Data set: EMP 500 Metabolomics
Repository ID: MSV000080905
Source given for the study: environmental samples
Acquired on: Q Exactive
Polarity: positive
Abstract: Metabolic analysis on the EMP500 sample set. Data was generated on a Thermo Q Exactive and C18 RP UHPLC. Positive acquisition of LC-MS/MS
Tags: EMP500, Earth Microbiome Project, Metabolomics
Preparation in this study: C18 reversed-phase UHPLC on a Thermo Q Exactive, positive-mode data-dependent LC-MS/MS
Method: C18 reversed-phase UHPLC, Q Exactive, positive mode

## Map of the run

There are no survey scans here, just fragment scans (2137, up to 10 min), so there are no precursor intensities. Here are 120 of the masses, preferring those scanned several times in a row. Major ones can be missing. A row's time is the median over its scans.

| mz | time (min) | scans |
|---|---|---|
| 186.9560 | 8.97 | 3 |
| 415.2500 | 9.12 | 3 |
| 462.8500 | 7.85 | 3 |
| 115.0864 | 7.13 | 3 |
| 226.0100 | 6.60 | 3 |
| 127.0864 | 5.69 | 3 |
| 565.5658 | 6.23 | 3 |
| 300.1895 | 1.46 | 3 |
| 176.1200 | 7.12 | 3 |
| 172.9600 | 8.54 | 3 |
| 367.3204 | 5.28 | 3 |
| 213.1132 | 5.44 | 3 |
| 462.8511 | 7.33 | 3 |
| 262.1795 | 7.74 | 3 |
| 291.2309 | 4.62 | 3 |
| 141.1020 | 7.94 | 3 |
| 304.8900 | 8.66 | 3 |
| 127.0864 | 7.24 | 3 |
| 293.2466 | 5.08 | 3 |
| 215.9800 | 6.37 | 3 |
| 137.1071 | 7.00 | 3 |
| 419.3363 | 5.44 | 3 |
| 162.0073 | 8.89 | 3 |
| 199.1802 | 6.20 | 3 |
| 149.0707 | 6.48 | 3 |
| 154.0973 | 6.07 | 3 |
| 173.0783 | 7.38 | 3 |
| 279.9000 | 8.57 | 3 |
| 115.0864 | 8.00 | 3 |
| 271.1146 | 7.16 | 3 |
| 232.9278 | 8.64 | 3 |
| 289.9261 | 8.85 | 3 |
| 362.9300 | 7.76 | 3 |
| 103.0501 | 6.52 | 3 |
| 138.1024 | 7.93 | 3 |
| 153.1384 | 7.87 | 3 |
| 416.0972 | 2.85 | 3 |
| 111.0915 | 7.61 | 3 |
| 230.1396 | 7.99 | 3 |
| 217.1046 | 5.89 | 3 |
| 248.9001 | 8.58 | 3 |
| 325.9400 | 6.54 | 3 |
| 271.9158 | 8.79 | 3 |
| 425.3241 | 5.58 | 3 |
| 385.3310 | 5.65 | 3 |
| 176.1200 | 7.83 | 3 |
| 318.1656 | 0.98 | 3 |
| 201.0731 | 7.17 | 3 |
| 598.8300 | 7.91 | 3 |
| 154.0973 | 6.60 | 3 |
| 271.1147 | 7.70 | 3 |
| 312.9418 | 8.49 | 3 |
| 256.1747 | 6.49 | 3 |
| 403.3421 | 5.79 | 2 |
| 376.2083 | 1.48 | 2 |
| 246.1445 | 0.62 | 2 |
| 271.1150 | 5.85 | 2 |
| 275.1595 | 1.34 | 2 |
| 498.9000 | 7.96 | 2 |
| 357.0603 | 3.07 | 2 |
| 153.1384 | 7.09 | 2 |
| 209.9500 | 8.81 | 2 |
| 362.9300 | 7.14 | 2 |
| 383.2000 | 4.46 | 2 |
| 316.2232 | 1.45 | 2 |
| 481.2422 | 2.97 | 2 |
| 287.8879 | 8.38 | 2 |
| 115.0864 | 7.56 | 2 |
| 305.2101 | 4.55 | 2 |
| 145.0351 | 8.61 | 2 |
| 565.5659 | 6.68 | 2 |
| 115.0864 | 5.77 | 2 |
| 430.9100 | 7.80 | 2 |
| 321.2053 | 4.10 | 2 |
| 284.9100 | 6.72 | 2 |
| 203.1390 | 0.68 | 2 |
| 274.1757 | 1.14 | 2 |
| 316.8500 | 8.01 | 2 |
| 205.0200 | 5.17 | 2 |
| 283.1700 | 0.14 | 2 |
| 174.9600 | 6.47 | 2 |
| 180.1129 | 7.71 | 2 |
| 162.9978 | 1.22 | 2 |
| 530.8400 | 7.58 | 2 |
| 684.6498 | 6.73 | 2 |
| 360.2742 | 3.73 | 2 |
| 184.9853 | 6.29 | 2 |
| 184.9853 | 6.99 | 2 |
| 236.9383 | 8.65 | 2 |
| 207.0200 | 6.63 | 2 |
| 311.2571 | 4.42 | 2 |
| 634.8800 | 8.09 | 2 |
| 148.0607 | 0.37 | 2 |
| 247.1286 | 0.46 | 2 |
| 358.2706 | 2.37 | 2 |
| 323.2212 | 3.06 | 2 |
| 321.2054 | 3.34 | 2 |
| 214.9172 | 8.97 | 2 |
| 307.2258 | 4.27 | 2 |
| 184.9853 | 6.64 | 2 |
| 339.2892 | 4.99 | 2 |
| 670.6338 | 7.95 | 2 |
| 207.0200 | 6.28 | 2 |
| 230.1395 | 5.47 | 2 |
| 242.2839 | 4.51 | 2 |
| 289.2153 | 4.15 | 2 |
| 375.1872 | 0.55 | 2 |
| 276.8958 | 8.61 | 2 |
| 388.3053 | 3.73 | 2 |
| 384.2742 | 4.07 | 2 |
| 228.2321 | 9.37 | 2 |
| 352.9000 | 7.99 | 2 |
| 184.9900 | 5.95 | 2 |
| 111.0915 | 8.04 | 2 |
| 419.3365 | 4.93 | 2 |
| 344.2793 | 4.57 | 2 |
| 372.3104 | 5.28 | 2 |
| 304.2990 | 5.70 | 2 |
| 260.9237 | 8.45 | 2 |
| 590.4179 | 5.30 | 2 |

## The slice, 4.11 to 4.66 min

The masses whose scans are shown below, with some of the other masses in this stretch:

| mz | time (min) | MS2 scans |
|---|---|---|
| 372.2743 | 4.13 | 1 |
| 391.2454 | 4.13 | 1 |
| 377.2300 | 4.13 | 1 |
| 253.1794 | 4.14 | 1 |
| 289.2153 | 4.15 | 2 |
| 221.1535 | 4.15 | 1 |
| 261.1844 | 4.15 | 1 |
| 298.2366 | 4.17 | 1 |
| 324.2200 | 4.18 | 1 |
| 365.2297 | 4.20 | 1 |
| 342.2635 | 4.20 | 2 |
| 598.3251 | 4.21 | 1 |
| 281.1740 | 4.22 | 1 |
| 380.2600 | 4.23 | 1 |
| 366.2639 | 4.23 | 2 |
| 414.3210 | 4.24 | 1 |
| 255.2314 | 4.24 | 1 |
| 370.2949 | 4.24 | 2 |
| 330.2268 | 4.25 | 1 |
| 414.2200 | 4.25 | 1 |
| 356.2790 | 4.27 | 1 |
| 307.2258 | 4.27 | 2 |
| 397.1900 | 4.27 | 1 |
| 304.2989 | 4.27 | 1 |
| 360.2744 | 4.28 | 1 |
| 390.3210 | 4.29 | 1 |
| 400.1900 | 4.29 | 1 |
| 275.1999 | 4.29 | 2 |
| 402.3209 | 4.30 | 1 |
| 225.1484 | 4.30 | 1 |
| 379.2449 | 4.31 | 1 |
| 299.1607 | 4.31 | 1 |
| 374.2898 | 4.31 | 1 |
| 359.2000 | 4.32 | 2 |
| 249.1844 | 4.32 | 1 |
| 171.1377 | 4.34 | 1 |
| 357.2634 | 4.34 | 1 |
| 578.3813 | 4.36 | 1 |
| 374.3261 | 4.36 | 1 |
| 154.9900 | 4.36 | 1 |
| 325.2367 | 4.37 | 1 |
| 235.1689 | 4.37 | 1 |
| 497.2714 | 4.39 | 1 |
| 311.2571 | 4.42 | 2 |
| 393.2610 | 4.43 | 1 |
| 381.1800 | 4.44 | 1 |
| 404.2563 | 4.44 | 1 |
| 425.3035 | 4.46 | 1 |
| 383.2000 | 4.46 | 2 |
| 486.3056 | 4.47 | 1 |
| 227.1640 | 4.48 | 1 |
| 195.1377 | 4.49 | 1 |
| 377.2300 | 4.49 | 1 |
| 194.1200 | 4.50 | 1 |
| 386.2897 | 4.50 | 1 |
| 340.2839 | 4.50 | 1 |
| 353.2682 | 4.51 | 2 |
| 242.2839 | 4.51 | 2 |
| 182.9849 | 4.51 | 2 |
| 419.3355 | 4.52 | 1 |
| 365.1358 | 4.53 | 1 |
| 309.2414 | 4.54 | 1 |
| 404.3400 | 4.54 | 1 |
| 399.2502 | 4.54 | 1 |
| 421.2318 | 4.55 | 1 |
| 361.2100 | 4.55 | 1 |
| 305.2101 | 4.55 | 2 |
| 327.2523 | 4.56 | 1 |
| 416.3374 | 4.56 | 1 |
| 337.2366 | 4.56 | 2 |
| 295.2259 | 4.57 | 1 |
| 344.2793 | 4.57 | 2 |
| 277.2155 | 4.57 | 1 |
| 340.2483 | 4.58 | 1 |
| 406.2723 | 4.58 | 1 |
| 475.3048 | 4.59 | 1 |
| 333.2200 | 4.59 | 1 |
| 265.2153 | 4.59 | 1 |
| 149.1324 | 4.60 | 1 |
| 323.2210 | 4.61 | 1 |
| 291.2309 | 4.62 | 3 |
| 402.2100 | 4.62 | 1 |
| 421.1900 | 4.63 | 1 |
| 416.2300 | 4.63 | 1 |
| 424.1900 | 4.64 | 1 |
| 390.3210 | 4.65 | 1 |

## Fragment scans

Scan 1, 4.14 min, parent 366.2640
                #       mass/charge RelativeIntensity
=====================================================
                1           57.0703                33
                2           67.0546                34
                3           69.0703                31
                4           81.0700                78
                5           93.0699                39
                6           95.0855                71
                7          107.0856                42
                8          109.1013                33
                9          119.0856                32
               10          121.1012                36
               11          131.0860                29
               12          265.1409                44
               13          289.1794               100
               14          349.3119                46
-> C21H36NO4+; most likely C21H32O4 as [M+NH4]+. No structure assigned. Estimated probability 0.77.
Fragment ions:
- 57.0703 C4H9+
- 67.0546 C5H7+
- 69.0703 C5H9+
- 81.0700 C6H9+
- 93.0699 C7H9+
- 95.0855 C7H11+
- 107.0856 C8H11+
- 109.1013 C8H13+
- 119.0856 C9H11+
- 121.1012 C9H13+
- 131.0860 C10H11+
- 289.1794 C18H25O3+

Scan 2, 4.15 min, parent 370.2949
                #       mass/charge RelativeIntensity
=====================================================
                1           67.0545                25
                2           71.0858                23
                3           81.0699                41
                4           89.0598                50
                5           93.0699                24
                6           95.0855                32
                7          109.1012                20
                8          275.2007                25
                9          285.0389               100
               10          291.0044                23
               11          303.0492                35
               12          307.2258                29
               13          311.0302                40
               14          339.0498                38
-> C21H40NO4+; most likely C21H36O4 as [M+NH4]+. No structure assigned. Estimated probability 0.96.
Fragment ions:
- 67.0545 C5H7+
- 71.0858 C5H11+
- 81.0699 C6H9+
- 93.0699 C7H9+
- 95.0855 C7H11+
- 109.1012 C8H13+
- 275.2007 C18H27O2+
- 307.2258 C19H31O3+

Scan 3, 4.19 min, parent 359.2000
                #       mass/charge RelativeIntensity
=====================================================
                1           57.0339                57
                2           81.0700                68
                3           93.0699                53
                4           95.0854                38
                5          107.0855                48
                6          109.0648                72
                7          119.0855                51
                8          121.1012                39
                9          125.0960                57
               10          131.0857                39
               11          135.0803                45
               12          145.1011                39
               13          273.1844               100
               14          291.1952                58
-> Tentative composition C20H32KO3+. A better scan would help confirm this. Estimated probability 0.64.
Fragment ions:
- 57.0339 C3H5O+
- 81.0700 C6H9+
- 93.0699 C7H9+
- 95.0854 C7H11+
- 107.0855 C8H11+
- 109.0648 C7H9O+
- 119.0855 C9H11+
- 121.1012 C9H13+
- 125.0960 C8H13O+
- 131.0857 C10H11+
- 135.0803 C9H11O+
- 145.1011 C11H13+
- 273.1844 C18H25O2+
- 291.1952 C18H27O3+ (C2H5K lost)

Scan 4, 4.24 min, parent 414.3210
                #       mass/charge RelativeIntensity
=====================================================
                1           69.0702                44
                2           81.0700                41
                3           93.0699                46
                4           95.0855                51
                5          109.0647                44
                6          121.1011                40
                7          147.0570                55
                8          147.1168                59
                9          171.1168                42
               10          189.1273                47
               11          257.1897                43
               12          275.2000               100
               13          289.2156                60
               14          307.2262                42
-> C23H44NO5+; most likely C23H40O5 as [M+NH4]+. No structure assigned. A better scan would help confirm this. Estimated probability 0.91.
Fragment ions:
- 69.0702 C5H9+
- 81.0700 C6H9+
- 93.0699 C7H9+
- 95.0855 C7H11+
- 109.0647 C7H9O+
- 121.1011 C9H13+
- 147.1168 C11H15+
- 171.1168 C13H15+
- 189.1273 C13H17O+
Structure candidates for C23H40O5 [M+NH4]+, most likely first:
- Pimilprost, CCCCC(C)CC(O)C=CC1C(O)CC2CC(CCOCC(=O)OC)CC21 0.12
- CCCCC(C)CC(O)C=CC1C(O)CC(=O)C1CCCCCCC(=O)OC 0.03
- something else 0.85

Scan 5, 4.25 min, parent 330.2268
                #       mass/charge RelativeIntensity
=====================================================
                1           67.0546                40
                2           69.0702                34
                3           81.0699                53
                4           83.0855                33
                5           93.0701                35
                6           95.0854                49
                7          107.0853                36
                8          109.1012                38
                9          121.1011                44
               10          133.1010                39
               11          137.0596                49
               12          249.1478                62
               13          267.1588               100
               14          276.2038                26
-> Tentative composition C17H32NO5+. Estimated probability 0.79.
Fragment ions:
- 67.0546 C5H7+
- 69.0702 C5H9+
- 81.0699 C6H9+
- 83.0855 C6H11+
- 93.0701 C7H9+
- 95.0854 C7H11+
- 107.0853 C8H11+
- 109.1012 C8H13+
- 121.1011 C9H13+
- 133.1010 C10H13+
- 137.0596 C8H9O2+
- 249.1478 C15H21O3+
- 267.1588 C15H23O4+

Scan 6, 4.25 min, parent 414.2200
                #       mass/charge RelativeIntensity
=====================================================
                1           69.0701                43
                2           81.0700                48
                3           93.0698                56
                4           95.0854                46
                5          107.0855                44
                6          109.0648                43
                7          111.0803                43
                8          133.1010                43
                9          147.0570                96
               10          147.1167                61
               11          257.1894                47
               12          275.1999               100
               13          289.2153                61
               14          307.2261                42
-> Tentative composition C23H32N3O2S+. Estimated probability 0.69.
Fragment ions:
- 69.0701 C5H9+
- 81.0700 C6H9+
- 93.0698 C7H9+
- 95.0854 C7H11+
- 107.0855 C8H11+
- 109.0648 C7H9O+
- 111.0803 C7H11O+
- 133.1010 C10H13+
- 147.1167 C11H15+
- 257.1894 C18H25O+ (C5H7N3OS lost)
- 275.1999 C18H27O2+ (C5H5N3S lost)
- 289.2153 C19H29O2+ (C4H3N3S lost)
- 307.2261 C17H29N3O2+•

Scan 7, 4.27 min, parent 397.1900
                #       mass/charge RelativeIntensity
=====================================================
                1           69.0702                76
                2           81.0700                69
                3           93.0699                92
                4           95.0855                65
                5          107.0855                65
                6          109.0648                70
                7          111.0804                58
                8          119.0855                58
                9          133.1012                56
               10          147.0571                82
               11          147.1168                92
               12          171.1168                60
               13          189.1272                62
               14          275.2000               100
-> By mass alone: 171.1168 C13H15+, 147.1168 C11H15+, 133.1012 C10H13+, 119.0855 C9H11+, 107.0855 C8H11+, 95.0855 C7H11+, 93.0699 C7H9+, 81.0700 C6H9+, 69.0702 C5H9+. Candidate ion formulas, none certain: C25H30ClO2+ 0.22. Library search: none.

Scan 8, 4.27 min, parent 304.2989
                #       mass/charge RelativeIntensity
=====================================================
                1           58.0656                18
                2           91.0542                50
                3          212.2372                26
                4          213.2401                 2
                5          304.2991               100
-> [M]+ of C21H38N; a weak lead is Benzododecinium, CCCCCCCCCCCC[N+](C)(C)Cc1ccccc1 or something close to it. Estimated probability 0.70.
Fragment ions:
- 58.0656 C3H8N+
- 91.0542 C7H7+
- 212.2372 C14H30N+ (C7H8 lost)
- 304.2991 C21H38N+ precursor

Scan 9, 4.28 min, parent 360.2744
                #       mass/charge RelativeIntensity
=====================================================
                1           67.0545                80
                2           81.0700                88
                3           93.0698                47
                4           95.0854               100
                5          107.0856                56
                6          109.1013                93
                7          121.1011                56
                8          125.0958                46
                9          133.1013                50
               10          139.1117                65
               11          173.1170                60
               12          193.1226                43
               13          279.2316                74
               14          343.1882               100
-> Ion formula C19H38NO5+; adduct and structure open. Estimated probability 1.00. Class: Fatty Acyls.
Fragment ions:
- 67.0545 C5H7+
- 81.0700 C6H9+
- 93.0698 C7H9+
- 95.0854 C7H11+
- 107.0856 C8H11+
- 109.1013 C8H13+
- 121.1011 C9H13+
- 125.0958 C8H13O+
- 133.1013 C10H13+
- 139.1117 C9H15O+
- 173.1170 C9H17O3+ (C10H21NO2 lost)
- 193.1226 C12H17O2+
- 279.2316 C18H31O2+

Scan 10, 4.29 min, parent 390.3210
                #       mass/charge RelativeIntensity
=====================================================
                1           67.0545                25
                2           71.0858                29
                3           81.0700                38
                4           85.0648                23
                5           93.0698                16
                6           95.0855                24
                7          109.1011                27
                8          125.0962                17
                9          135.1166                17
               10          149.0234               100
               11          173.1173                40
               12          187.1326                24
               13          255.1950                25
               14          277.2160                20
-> C21H44NO5+; most likely C21H40O5 as [M+NH4]+. No structure assigned. Estimated probability 0.91. Class: Fatty Acyls.
Fragment ions:
- 67.0545 C5H7+
- 71.0858 C5H11+
- 81.0700 C6H9+
- 85.0648 C5H9O+
- 93.0698 C7H9+
- 95.0855 C7H11+
- 109.1011 C8H13+
- 125.0962 C8H13O+
- 135.1166 C10H15+
- 173.1173 C9H17O3+
- 187.1326 C10H19O3+
- 277.2160 C18H29O2+

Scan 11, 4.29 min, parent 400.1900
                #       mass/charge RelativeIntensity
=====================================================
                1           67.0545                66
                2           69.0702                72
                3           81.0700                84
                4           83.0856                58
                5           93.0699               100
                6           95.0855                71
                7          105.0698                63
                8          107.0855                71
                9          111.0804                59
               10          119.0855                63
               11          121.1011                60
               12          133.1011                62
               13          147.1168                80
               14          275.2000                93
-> By mass alone: 147.1168 C11H15+, 133.1011 C10H13+, 121.1011 C9H13+, 119.0855 C9H11+, 107.0855 C8H11+, 105.0698 C8H9+, 95.0855 C7H11+, 93.0699 C7H9+, 83.0856 C6H11+, 81.0700 C6H9+, 69.0702 C5H9+, 67.0545 C5H7+. No formula scored well. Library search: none.

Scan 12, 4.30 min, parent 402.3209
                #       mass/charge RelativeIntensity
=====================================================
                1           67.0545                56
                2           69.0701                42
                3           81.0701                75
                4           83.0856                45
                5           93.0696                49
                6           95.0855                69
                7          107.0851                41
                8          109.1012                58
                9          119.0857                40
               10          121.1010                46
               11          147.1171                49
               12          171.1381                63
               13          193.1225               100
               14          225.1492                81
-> Candidate ion formulas, none certain: C22H44NO5+ 0.79. Under C22H44NO5+: assigned ions: 193.1225 C12H17O2+, 171.1381 C10H19O2+, 147.1171 C11H15+, 121.1010 C9H13+, 119.0857 C9H11+, 109.1012 C8H13+, 107.0851 C8H11+, 95.0855 C7H11+, 93.0696 C7H9+, 83.0856 C6H11+, 81.0701 C6H9+, 69.0701 C5H9+, 67.0545 C5H7+. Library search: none.

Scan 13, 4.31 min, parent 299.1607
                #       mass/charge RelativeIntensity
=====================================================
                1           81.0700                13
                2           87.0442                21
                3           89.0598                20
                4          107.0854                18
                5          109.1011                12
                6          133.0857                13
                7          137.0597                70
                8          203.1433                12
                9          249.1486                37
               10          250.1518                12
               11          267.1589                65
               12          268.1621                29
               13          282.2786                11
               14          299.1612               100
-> Tentative composition C17H24NaO3+. Estimated probability 0.59.
Fragment ions:
- 81.0700 C6H9+
- 87.0442 C4H7O2+
- 107.0854 C8H11+ (C9H13NaO3 lost)
- 109.1011 C8H13+ (C9H11NaO3 lost)
- 137.0597 C8H9O2+ (C9H15NaO lost)
- 203.1433 C14H19O+ (C3H5NaO2 lost)
- 249.1486 C15H21O3+ (C2H3Na lost)
- 299.1612 C17H24NaO3+ precursor

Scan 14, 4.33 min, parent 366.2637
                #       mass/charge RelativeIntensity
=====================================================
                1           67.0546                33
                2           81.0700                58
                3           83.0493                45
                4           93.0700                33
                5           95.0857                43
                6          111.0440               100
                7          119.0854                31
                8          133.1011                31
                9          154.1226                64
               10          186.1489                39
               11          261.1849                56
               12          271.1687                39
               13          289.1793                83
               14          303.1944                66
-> Candidate ion formulas, none certain: C21H36NO4+ 0.85. Under C21H36NO4+: assigned product ions: 303.1944 C19H27O3+, 289.1793 C18H25O3+, 271.1687 C18H23O2+, 261.1849 C17H25O2+, 186.1489 C10H20NO2+, 154.1226 C9H16NO+, 133.1011 C10H13+, 119.0854 C9H11+, 111.0440 C6H7O2+, 95.0857 C7H11+, 93.0700 C7H9+, 83.0493 C5H7O+, 81.0700 C6H9+, 67.0546 C5H7+. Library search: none.

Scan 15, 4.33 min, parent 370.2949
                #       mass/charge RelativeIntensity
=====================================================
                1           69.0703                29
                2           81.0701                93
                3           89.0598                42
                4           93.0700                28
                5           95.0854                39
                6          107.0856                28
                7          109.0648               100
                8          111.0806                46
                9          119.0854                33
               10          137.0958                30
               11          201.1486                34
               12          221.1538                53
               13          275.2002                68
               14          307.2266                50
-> C21H40NO4+; most likely C21H36O4 as [M+NH4]+. No structure assigned. Estimated probability 0.85.
Fragment ions:
- 69.0703 C5H9+
- 81.0701 C6H9+
- 93.0700 C7H9+
- 95.0854 C7H11+
- 107.0856 C8H11+
- 109.0648 C7H9O+
- 111.0806 C7H11O+
- 119.0854 C9H11+
- 137.0958 C9H13O+
- 201.1486 C11H21O3+ (C10H19NO lost)
- 275.2002 C18H27O2+
- 307.2266 C19H31O3+

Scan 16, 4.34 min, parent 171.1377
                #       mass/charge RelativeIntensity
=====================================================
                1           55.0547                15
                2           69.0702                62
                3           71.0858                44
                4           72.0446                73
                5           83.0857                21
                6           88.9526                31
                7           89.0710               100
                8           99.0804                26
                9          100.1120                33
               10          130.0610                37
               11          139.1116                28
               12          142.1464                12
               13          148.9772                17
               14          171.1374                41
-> C10H19O2+; most likely C10H18O2 as [M+H]+. No structure assigned.

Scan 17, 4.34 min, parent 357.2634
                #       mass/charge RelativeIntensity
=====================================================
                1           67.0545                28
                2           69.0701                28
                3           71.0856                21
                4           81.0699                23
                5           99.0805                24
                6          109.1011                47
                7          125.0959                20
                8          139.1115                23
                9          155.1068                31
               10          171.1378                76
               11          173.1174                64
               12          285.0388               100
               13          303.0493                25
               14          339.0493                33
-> Tentative composition C20H37O5+. This ion alone may not settle the call. Estimated probability 0.85.
Fragment ions:
- 67.0545 C5H7+
- 69.0701 C5H9+
- 71.0856 C5H11+
- 81.0699 C6H9+
- 99.0805 C6H11O+
- 109.1011 C8H13+
- 125.0959 C8H13O+
- 139.1115 C9H15O+
- 155.1068 C9H15O2+
- 171.1378 C10H19O2+ (C10H18O3 lost)
- 173.1174 C9H17O3+ (C11H20O2 lost)

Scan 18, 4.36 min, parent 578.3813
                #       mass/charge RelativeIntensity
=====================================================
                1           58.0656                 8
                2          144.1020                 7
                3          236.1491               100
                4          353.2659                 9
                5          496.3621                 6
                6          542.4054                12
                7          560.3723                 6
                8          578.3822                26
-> Losses from the precursor: HCl to 542.4054. By mass alone: 58.0656 C3H8N+. Candidate ion formulas, none certain: C31H52N3O7+ 0.08. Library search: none.

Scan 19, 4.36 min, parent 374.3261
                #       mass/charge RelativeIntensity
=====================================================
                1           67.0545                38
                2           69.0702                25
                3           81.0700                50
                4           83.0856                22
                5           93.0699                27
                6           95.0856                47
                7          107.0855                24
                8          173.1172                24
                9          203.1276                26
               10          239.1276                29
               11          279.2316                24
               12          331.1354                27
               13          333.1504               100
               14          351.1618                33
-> C21H44NO4+; most likely C21H40O4 as [M+NH4]+. No structure assigned. A better scan would help confirm this. Estimated probability 0.87.
Fragment ions:
- 67.0545 C5H7+
- 69.0702 C5H9+
- 81.0700 C6H9+
- 83.0856 C6H11+
- 93.0699 C7H9+
- 95.0856 C7H11+
- 107.0855 C8H11+
- 173.1172 C9H17O3+
- 203.1276 C10H19O4+ (C11H25N lost)
- 279.2316 C18H31O2+

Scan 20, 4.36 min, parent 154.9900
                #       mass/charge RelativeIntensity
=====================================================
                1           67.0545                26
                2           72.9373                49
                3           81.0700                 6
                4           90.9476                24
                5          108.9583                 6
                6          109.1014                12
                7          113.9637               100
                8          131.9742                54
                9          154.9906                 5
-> Reads as inorganic or metal-containing ion. Estimated probability 0.80.

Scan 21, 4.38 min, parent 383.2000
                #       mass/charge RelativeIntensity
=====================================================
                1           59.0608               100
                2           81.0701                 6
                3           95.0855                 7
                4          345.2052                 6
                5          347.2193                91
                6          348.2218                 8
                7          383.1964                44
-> By mass alone: 95.0855 C7H11+, 81.0701 C6H9+, 59.0608 C2H7N2+. No formula scored well. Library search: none.

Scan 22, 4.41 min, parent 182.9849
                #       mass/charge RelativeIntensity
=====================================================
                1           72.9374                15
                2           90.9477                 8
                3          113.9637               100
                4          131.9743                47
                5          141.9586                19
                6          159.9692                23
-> Reads as inorganic or metal-containing ion. Estimated probability 0.80.

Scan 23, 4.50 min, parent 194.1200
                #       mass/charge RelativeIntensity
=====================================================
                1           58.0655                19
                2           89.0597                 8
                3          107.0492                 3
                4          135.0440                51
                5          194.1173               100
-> C11H16NO2+; most likely C11H15NO2 as [M+H]+. No structure assigned. Estimated probability 0.83.
Fragment ions:
- 58.0655 C3H8N+ (C8H8O2 lost)
- 107.0492 C7H7O+ (C4H9NO lost)
- 135.0440 C8H7O2+ (C3H9N lost)
- 194.1173 C11H16NO2+ precursor
Structure candidates for C11H15NO2 [M+H]+, most likely first:
- Butyl 4-aminobenzoate, CCCCOC(=O)c1ccc(N)cc1 0.20
- pentyl pyridine-4-carboxylate, CCCCCOC(=O)c1ccncc1 0.04
- something else 0.76

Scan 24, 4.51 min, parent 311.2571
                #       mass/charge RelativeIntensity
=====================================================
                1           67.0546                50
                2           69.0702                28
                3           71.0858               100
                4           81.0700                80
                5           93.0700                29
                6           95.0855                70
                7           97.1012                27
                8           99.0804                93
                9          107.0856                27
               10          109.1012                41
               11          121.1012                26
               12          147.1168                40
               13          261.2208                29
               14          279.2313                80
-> A weak lead: FA 18:2;O methyl ester, C19H34O3, [M+H]+. Estimated probability 0.66.
Fragment ions:
- 67.0546 C5H7+
- 69.0702 C5H9+
- 71.0858 C5H11+
- 81.0700 C6H9+
- 93.0700 C7H9+
- 95.0855 C7H11+
- 97.1012 C7H13+
- 99.0804 C6H11O+
- 107.0856 C8H11+
- 109.1012 C8H13+
- 121.1012 C9H13+ (C10H22O3 lost)
- 147.1168 C11H15+
- 261.2208 C18H29O+
- 279.2313 C18H31O2+ (CH4O lost)

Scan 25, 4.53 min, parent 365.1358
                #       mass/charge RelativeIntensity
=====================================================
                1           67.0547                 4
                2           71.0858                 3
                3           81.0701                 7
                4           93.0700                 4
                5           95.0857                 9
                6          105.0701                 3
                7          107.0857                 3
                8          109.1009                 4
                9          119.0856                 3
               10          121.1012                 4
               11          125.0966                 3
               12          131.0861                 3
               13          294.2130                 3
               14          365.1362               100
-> Tentative composition C20H22NaO5+. Estimated probability 0.61.
Fragment ions:
- 67.0547 C5H7+
- 71.0858 C5H11+
- 81.0701 C6H9+
- 93.0700 C7H9+
- 95.0857 C7H11+
- 105.0701 C8H9+
- 107.0857 C8H11+
- 109.1009 C8H13+
- 119.0856 C9H11+
- 121.1012 C9H13+
- 125.0966 C8H13O+
- 131.0861 C10H11+
- 365.1362 C20H22NaO5+ precursor

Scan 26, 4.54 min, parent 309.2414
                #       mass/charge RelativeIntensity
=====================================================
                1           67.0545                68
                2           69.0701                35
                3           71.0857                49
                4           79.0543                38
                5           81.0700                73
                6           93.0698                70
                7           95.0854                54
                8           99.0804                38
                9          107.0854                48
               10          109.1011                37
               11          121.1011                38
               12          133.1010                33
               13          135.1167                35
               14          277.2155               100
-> A weak lead: FA 18:3;O methyl ester, C19H32O3, [M+H]+. Estimated probability 0.64.
Fragment ions:
- 67.0545 C5H7+
- 69.0701 C5H9+
- 71.0857 C5H11+
- 79.0543 C6H7+
- 81.0700 C6H9+
- 93.0698 C7H9+
- 95.0854 C7H11+
- 99.0804 C6H11O+
- 107.0854 C8H11+
- 109.1011 C8H13+
- 121.1011 C9H13+ (C10H20O3 lost)
- 133.1010 C10H13+ (C9H20O3 lost)
- 135.1167 C10H15+ (C9H18O3 lost)
- 277.2155 C18H29O2+ (CH4O lost)

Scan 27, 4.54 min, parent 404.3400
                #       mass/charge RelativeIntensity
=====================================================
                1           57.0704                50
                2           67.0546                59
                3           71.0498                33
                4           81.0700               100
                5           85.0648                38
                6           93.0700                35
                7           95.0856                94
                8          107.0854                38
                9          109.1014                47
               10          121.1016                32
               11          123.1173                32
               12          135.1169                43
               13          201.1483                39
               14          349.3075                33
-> By mass alone: 135.1169 C10H15+, 123.1173 C9H15+, 121.1016 C9H13+, 109.1014 C8H13+, 107.0854 C8H11+, 95.0856 C7H11+, 93.0700 C7H9+, 81.0700 C6H9+, 71.0498 C4H7O+, 67.0546 C5H7+, 57.0704 C4H9+. No formula scored well. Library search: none.

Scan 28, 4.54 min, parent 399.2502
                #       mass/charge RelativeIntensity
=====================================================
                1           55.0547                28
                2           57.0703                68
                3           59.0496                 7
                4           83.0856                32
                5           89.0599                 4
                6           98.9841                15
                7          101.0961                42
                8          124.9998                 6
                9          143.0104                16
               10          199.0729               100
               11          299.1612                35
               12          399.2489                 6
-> [M+H]+ of C18H39O7P: Tri(butoxyethyl)phosphate, CCCCOCCOP(=O)(OCCOCCCC)OCCOCCCC. Estimated probability 0.96. Class: Organic phosphoric acids and derivatives.
Fragment ions:
- 55.0547 C4H7+
- 57.0703 C4H9+
- 59.0496 C3H7O+
- 83.0856 C6H11+
- 89.0599 C4H9O2+
- 98.9841 H4O4P+
- 101.0961 C6H13O+
- 124.9998 C2H6O4P+
- 143.0104 C2H8O5P+
- 199.0729 C6H16O5P+
- 299.1612 C12H28O6P+ (C6H12O lost)
- 399.2489 C18H40O7P+ precursor
Structure candidates for C18H39O7P [M+H]+, most likely first:
- Tri(butoxyethyl)phosphate, CCCCOCCOP(=O)(OCCOCCCC)OCCOCCCC 0.96
- something else 0.04

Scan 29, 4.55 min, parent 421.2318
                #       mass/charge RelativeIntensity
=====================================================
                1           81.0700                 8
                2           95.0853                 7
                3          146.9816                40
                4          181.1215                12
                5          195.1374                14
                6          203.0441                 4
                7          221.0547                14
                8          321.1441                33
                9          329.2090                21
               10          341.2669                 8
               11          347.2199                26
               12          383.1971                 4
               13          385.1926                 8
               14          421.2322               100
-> Comes out with scan 28, and the two masses fit one molecule, C18H39O7P, as [M+H]+ there and [M+Na]+ here. Likely Tri(butoxyethyl)phosphate, CCCCOCCOP(=O)(OCCOCCCC)OCCOCCCC (C18H39O7P, [M+Na]+). Estimated probability 0.78.
Fragment ions:
- 81.0700 C6H9+
- 95.0853 C7H11+
- 146.9816 C2H5NaO4P+
- 181.1215 C11H17O2+
- 195.1374 C12H19O2+
- 203.0441 C6H13NaO4P+
- 221.0547 C6H15NaO5P+
- 321.1441 C12H27NaO6P+ (C6H12O lost)
- 329.2090 C14H34O6P+ (C4H5NaO lost)
- 341.2669 C18H38NaO4+ (HPO3 lost)
- 421.2322 C18H39NaO7P+ precursor
Structure candidates for C18H39O7P [M+Na]+, most likely first:
- Tri(butoxyethyl)phosphate, CCCCOCCOP(=O)(OCCOCCCC)OCCOCCCC 0.78
- tris(6-hydroxyhexyl) phosphate, O=P(OCCCCCCO)(OCCCCCCO)OCCCCCCO 0.06
- tris[2-(2-methylpropoxy)ethyl] phosphate, CC(C)COCCOP(=O)(OCCOCC(C)C)OCCOCC(C)C 0.05
- something else 0.11

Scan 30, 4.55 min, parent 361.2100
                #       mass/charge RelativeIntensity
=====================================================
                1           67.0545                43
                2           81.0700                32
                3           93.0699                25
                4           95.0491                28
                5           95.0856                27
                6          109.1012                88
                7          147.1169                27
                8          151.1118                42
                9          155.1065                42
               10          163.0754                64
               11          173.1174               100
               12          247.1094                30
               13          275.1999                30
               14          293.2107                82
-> By mass alone: 147.1169 C11H15+, 109.1012 C8H13+, 95.0856 C7H11+, 93.0699 C7H9+, 81.0700 C6H9+, 67.0545 C5H7+. Candidate ion formulas, none certain: C20H29N2O4+ 0.12. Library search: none.

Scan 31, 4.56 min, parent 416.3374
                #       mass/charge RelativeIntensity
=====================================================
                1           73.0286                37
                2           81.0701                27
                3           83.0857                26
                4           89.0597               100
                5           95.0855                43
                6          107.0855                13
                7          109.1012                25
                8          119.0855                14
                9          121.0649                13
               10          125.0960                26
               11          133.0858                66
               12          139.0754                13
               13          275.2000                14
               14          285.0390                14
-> C23H46NO5+; most likely C23H42O5 as [M+NH4]+. No structure assigned. Estimated probability 0.83.
Fragment ions:
- 73.0286 C3H5O2+
- 81.0701 C6H9+
- 83.0857 C6H11+
- 95.0855 C7H11+
- 107.0855 C8H11+
- 109.1012 C8H13+
- 119.0855 C9H11+
- 121.0649 C8H9O+
- 125.0960 C8H13O+
- 139.0754 C8H11O2+

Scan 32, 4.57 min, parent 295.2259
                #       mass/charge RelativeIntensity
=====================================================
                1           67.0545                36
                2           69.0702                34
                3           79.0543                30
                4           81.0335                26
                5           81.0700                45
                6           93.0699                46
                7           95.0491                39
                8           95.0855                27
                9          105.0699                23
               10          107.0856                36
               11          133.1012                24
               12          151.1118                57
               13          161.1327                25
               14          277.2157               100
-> A weak lead: FA 18:3;O, C18H30O3, [M+H]+. Estimated probability 0.56.
Fragment ions:
- 67.0545 C5H7+
- 69.0702 C5H9+
- 79.0543 C6H7+
- 81.0335 C5H5O+
- 81.0700 C6H9+
- 93.0699 C7H9+
- 95.0491 C6H7O+
- 95.0855 C7H11+
- 105.0699 C8H9+ (C10H22O3 lost)
- 107.0856 C8H11+ (C10H20O3 lost)
- 133.1012 C10H13+ (C8H18O3 lost)
- 151.1118 C10H15O+ (C8H16O2 lost)
- 161.1327 C12H17+ (C6H14O3 lost)
- 277.2157 C18H29O2+ (H2O lost)

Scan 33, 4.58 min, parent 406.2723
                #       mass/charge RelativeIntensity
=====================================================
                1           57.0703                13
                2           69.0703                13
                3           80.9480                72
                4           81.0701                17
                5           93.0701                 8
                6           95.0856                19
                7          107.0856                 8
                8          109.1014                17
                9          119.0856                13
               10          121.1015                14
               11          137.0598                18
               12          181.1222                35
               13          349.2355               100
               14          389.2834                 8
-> By mass alone: 121.1015 C9H13+, 119.0856 C9H11+, 109.1014 C8H13+, 107.0856 C8H11+, 95.0856 C7H11+, 93.0701 C7H9+, 81.0701 C6H9+, 69.0703 C5H9+, 57.0703 C4H9+. No formula scored well. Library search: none.

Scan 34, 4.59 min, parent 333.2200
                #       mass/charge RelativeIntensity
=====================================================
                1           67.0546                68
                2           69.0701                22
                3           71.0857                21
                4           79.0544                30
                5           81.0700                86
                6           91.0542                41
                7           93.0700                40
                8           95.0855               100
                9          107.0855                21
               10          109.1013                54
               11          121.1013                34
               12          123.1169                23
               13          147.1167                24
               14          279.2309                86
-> By mass alone: 147.1167 C11H15+, 123.1169 C9H15+, 121.1013 C9H13+, 109.1013 C8H13+, 107.0855 C8H11+, 95.0855 C7H11+, 93.0700 C7H9+, 91.0542 C7H7+, 81.0700 C6H9+, 79.0544 C6H7+, 71.0857 C5H11+, 69.0701 C5H9+, 67.0546 C5H7+. No formula scored well. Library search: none.

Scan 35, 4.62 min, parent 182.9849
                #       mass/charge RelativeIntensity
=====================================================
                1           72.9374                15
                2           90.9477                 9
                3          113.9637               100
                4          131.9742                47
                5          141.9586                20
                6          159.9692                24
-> Reads as inorganic or metal-containing ion. Estimated probability 0.80.

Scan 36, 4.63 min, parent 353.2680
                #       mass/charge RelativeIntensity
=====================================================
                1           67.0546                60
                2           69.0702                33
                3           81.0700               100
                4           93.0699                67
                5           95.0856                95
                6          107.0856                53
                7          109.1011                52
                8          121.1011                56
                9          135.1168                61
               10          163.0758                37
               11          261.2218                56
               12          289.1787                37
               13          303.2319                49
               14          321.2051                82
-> A weak lead: MG 18:3, C21H36O4, [M+H]+. Estimated probability 0.55.
Fragment ions:
- 67.0546 C5H7+
- 69.0702 C5H9+
- 81.0700 C6H9+
- 93.0699 C7H9+
- 95.0856 C7H11+
- 107.0856 C8H11+
- 109.1011 C8H13+
- 121.1011 C9H13+
- 135.1168 C10H15+
- 163.0758 C10H11O2+
- 261.2218 C18H29O+ (C3H8O3 lost)
- 303.2319 C20H31O2+

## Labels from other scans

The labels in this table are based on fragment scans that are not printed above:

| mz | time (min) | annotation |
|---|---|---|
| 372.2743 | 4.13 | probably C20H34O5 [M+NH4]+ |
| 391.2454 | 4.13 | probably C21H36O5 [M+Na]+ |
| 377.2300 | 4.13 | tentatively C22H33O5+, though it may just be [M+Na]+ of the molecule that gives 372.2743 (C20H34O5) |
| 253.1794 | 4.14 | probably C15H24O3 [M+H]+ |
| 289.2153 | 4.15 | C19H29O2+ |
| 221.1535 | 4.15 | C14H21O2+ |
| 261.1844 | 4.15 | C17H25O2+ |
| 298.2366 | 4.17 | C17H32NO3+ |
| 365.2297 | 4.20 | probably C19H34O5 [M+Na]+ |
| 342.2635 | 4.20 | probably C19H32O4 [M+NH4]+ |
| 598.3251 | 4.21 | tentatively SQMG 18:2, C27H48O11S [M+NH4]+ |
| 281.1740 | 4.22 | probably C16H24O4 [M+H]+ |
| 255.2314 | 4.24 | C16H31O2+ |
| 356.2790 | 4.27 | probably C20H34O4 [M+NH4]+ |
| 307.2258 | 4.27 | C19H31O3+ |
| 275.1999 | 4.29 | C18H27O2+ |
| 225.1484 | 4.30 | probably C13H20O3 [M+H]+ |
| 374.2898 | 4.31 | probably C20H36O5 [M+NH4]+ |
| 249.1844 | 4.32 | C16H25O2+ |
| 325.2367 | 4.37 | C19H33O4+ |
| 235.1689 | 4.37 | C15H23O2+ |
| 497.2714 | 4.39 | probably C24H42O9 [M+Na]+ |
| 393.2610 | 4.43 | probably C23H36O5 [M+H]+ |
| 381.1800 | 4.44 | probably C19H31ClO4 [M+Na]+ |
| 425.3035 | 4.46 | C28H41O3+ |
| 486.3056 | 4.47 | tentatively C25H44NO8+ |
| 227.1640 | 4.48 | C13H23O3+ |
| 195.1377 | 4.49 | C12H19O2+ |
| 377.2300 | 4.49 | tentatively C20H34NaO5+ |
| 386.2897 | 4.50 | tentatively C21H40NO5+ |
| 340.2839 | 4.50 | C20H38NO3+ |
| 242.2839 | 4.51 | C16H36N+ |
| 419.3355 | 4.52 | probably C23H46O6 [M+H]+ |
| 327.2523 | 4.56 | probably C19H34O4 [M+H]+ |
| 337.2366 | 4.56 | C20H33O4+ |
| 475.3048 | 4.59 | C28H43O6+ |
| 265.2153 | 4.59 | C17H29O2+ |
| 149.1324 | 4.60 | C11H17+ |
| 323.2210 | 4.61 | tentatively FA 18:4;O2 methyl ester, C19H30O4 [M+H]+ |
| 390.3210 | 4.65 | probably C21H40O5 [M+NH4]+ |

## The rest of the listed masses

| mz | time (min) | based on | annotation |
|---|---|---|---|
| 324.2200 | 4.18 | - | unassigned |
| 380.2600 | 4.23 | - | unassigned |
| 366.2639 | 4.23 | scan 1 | probably C21H32O4 [M+NH4]+ |
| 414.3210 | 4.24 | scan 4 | probably C23H40O5 [M+NH4]+ |
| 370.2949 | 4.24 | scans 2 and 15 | probably C21H36O4 [M+NH4]+ |
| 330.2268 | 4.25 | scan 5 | tentatively C17H32NO5+ |
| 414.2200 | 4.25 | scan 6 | tentatively C23H32N3O2S+ |
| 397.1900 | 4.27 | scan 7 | unassigned |
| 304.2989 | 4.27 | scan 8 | tentatively Benzododecinium or an isomer, C21H38N [M]+, usually a lab contaminant |
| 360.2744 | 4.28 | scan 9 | C19H38NO5+ |
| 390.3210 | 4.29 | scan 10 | probably C21H40O5 [M+NH4]+ |
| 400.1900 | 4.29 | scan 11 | unassigned |
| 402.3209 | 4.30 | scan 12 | unassigned |
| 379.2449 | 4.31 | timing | probably [M+Na]+ of the molecule that gives 374.2898 (C20H36O5) |
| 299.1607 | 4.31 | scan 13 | tentatively C17H24NaO3+ |
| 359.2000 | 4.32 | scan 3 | tentatively C20H32KO3+ |
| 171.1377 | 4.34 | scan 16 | probably C10H18O2 [M+H]+ |
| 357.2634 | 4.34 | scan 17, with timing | probably [M+H]+ of the molecule that gives 374.2898 (C20H36O5) |
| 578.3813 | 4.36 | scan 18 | unassigned |
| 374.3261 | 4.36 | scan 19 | probably C21H40O4 [M+NH4]+ |
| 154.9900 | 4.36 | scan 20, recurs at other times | probably an inorganic or metal-containing ion (perhaps background, or a peak's tail) |
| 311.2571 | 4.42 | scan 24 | tentatively FA 18:2;O methyl ester, C19H34O3 [M+H]+ |
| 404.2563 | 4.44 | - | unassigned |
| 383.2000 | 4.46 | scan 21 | unassigned |
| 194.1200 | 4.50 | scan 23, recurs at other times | probably C11H15NO2 [M+H]+ (perhaps background, or a peak's tail) |
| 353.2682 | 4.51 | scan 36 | tentatively MG 18:3, C21H36O4 [M+H]+ |
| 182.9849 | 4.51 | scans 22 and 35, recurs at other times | probably an inorganic or metal-containing ion (perhaps background, or a peak's tail) |
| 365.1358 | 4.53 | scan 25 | tentatively C20H22NaO5+ |
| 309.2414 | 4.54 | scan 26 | tentatively FA 18:3;O methyl ester, C19H32O3 [M+H]+ |
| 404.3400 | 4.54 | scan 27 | unassigned |
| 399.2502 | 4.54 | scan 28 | Tri(butoxyethyl)phosphate, C18H39O7P [M+H]+, usually a lab contaminant |
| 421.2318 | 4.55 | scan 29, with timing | probably [M+Na]+ of the molecule that gives 399.2502 (Tri(butoxyethyl)phosphate), usually a lab contaminant |
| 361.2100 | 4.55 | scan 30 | unassigned |
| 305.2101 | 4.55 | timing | probably [M+H-H2O]+ of the molecule that gives 323.2210 (tentatively FA 18:4;O2 methyl ester) |
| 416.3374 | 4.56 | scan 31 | probably C23H42O5 [M+NH4]+ |
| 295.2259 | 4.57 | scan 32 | tentatively FA 18:3;O, C18H30O3 [M+H]+ |
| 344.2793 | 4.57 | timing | probably [M+NH4]+ of the molecule that gives 327.2523 (C19H34O4) |
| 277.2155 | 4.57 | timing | probably [M+H-H2O]+ of the molecule that gives 295.2259 (tentatively FA 18:3;O) |
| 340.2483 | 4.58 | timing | probably [M+NH4]+ of the molecule that gives 323.2210 (tentatively FA 18:4;O2 methyl ester) |
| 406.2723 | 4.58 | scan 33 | unassigned |
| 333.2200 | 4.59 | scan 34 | unassigned |
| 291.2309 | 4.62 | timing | probably [M+H-H2O]+ of the molecule that gives 309.2414 (tentatively FA 18:3;O methyl ester) |
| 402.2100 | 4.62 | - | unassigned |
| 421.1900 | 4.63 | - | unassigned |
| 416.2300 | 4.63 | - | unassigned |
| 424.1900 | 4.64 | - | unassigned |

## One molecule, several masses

- At 4.31 min, 3 masses probably come from one molecule, C20H36O5: 374.2898 [M+NH4]+, 357.2634 [M+H]+ and 379.2449 [M+Na]+.
- At 4.54 min, 2 masses probably come from one molecule, tentatively FA 18:3;O methyl ester (C19H32O3): 309.2414 [M+H]+ and 291.2309 [M+H-H2O]+.
- At 4.54 min, 2 masses probably come from one molecule, Tri(butoxyethyl)phosphate (C18H39O7P), usually a lab contaminant: 399.2502 [M+H]+ and 421.2318 [M+Na]+.
- At 4.56 min, 2 masses probably come from one molecule, C19H34O4: 327.2523 [M+H]+ and 344.2793 [M+NH4]+.
- At 4.57 min, 2 masses probably come from one molecule, tentatively FA 18:3;O (C18H30O3): 295.2259 [M+H]+ and 277.2155 [M+H-H2O]+.
- At 4.61 min, 3 masses probably come from one molecule, tentatively FA 18:4;O2 methyl ester (C19H30O4): 323.2210 [M+H]+, 340.2483 [M+NH4]+ and 305.2101 [M+H-H2O]+.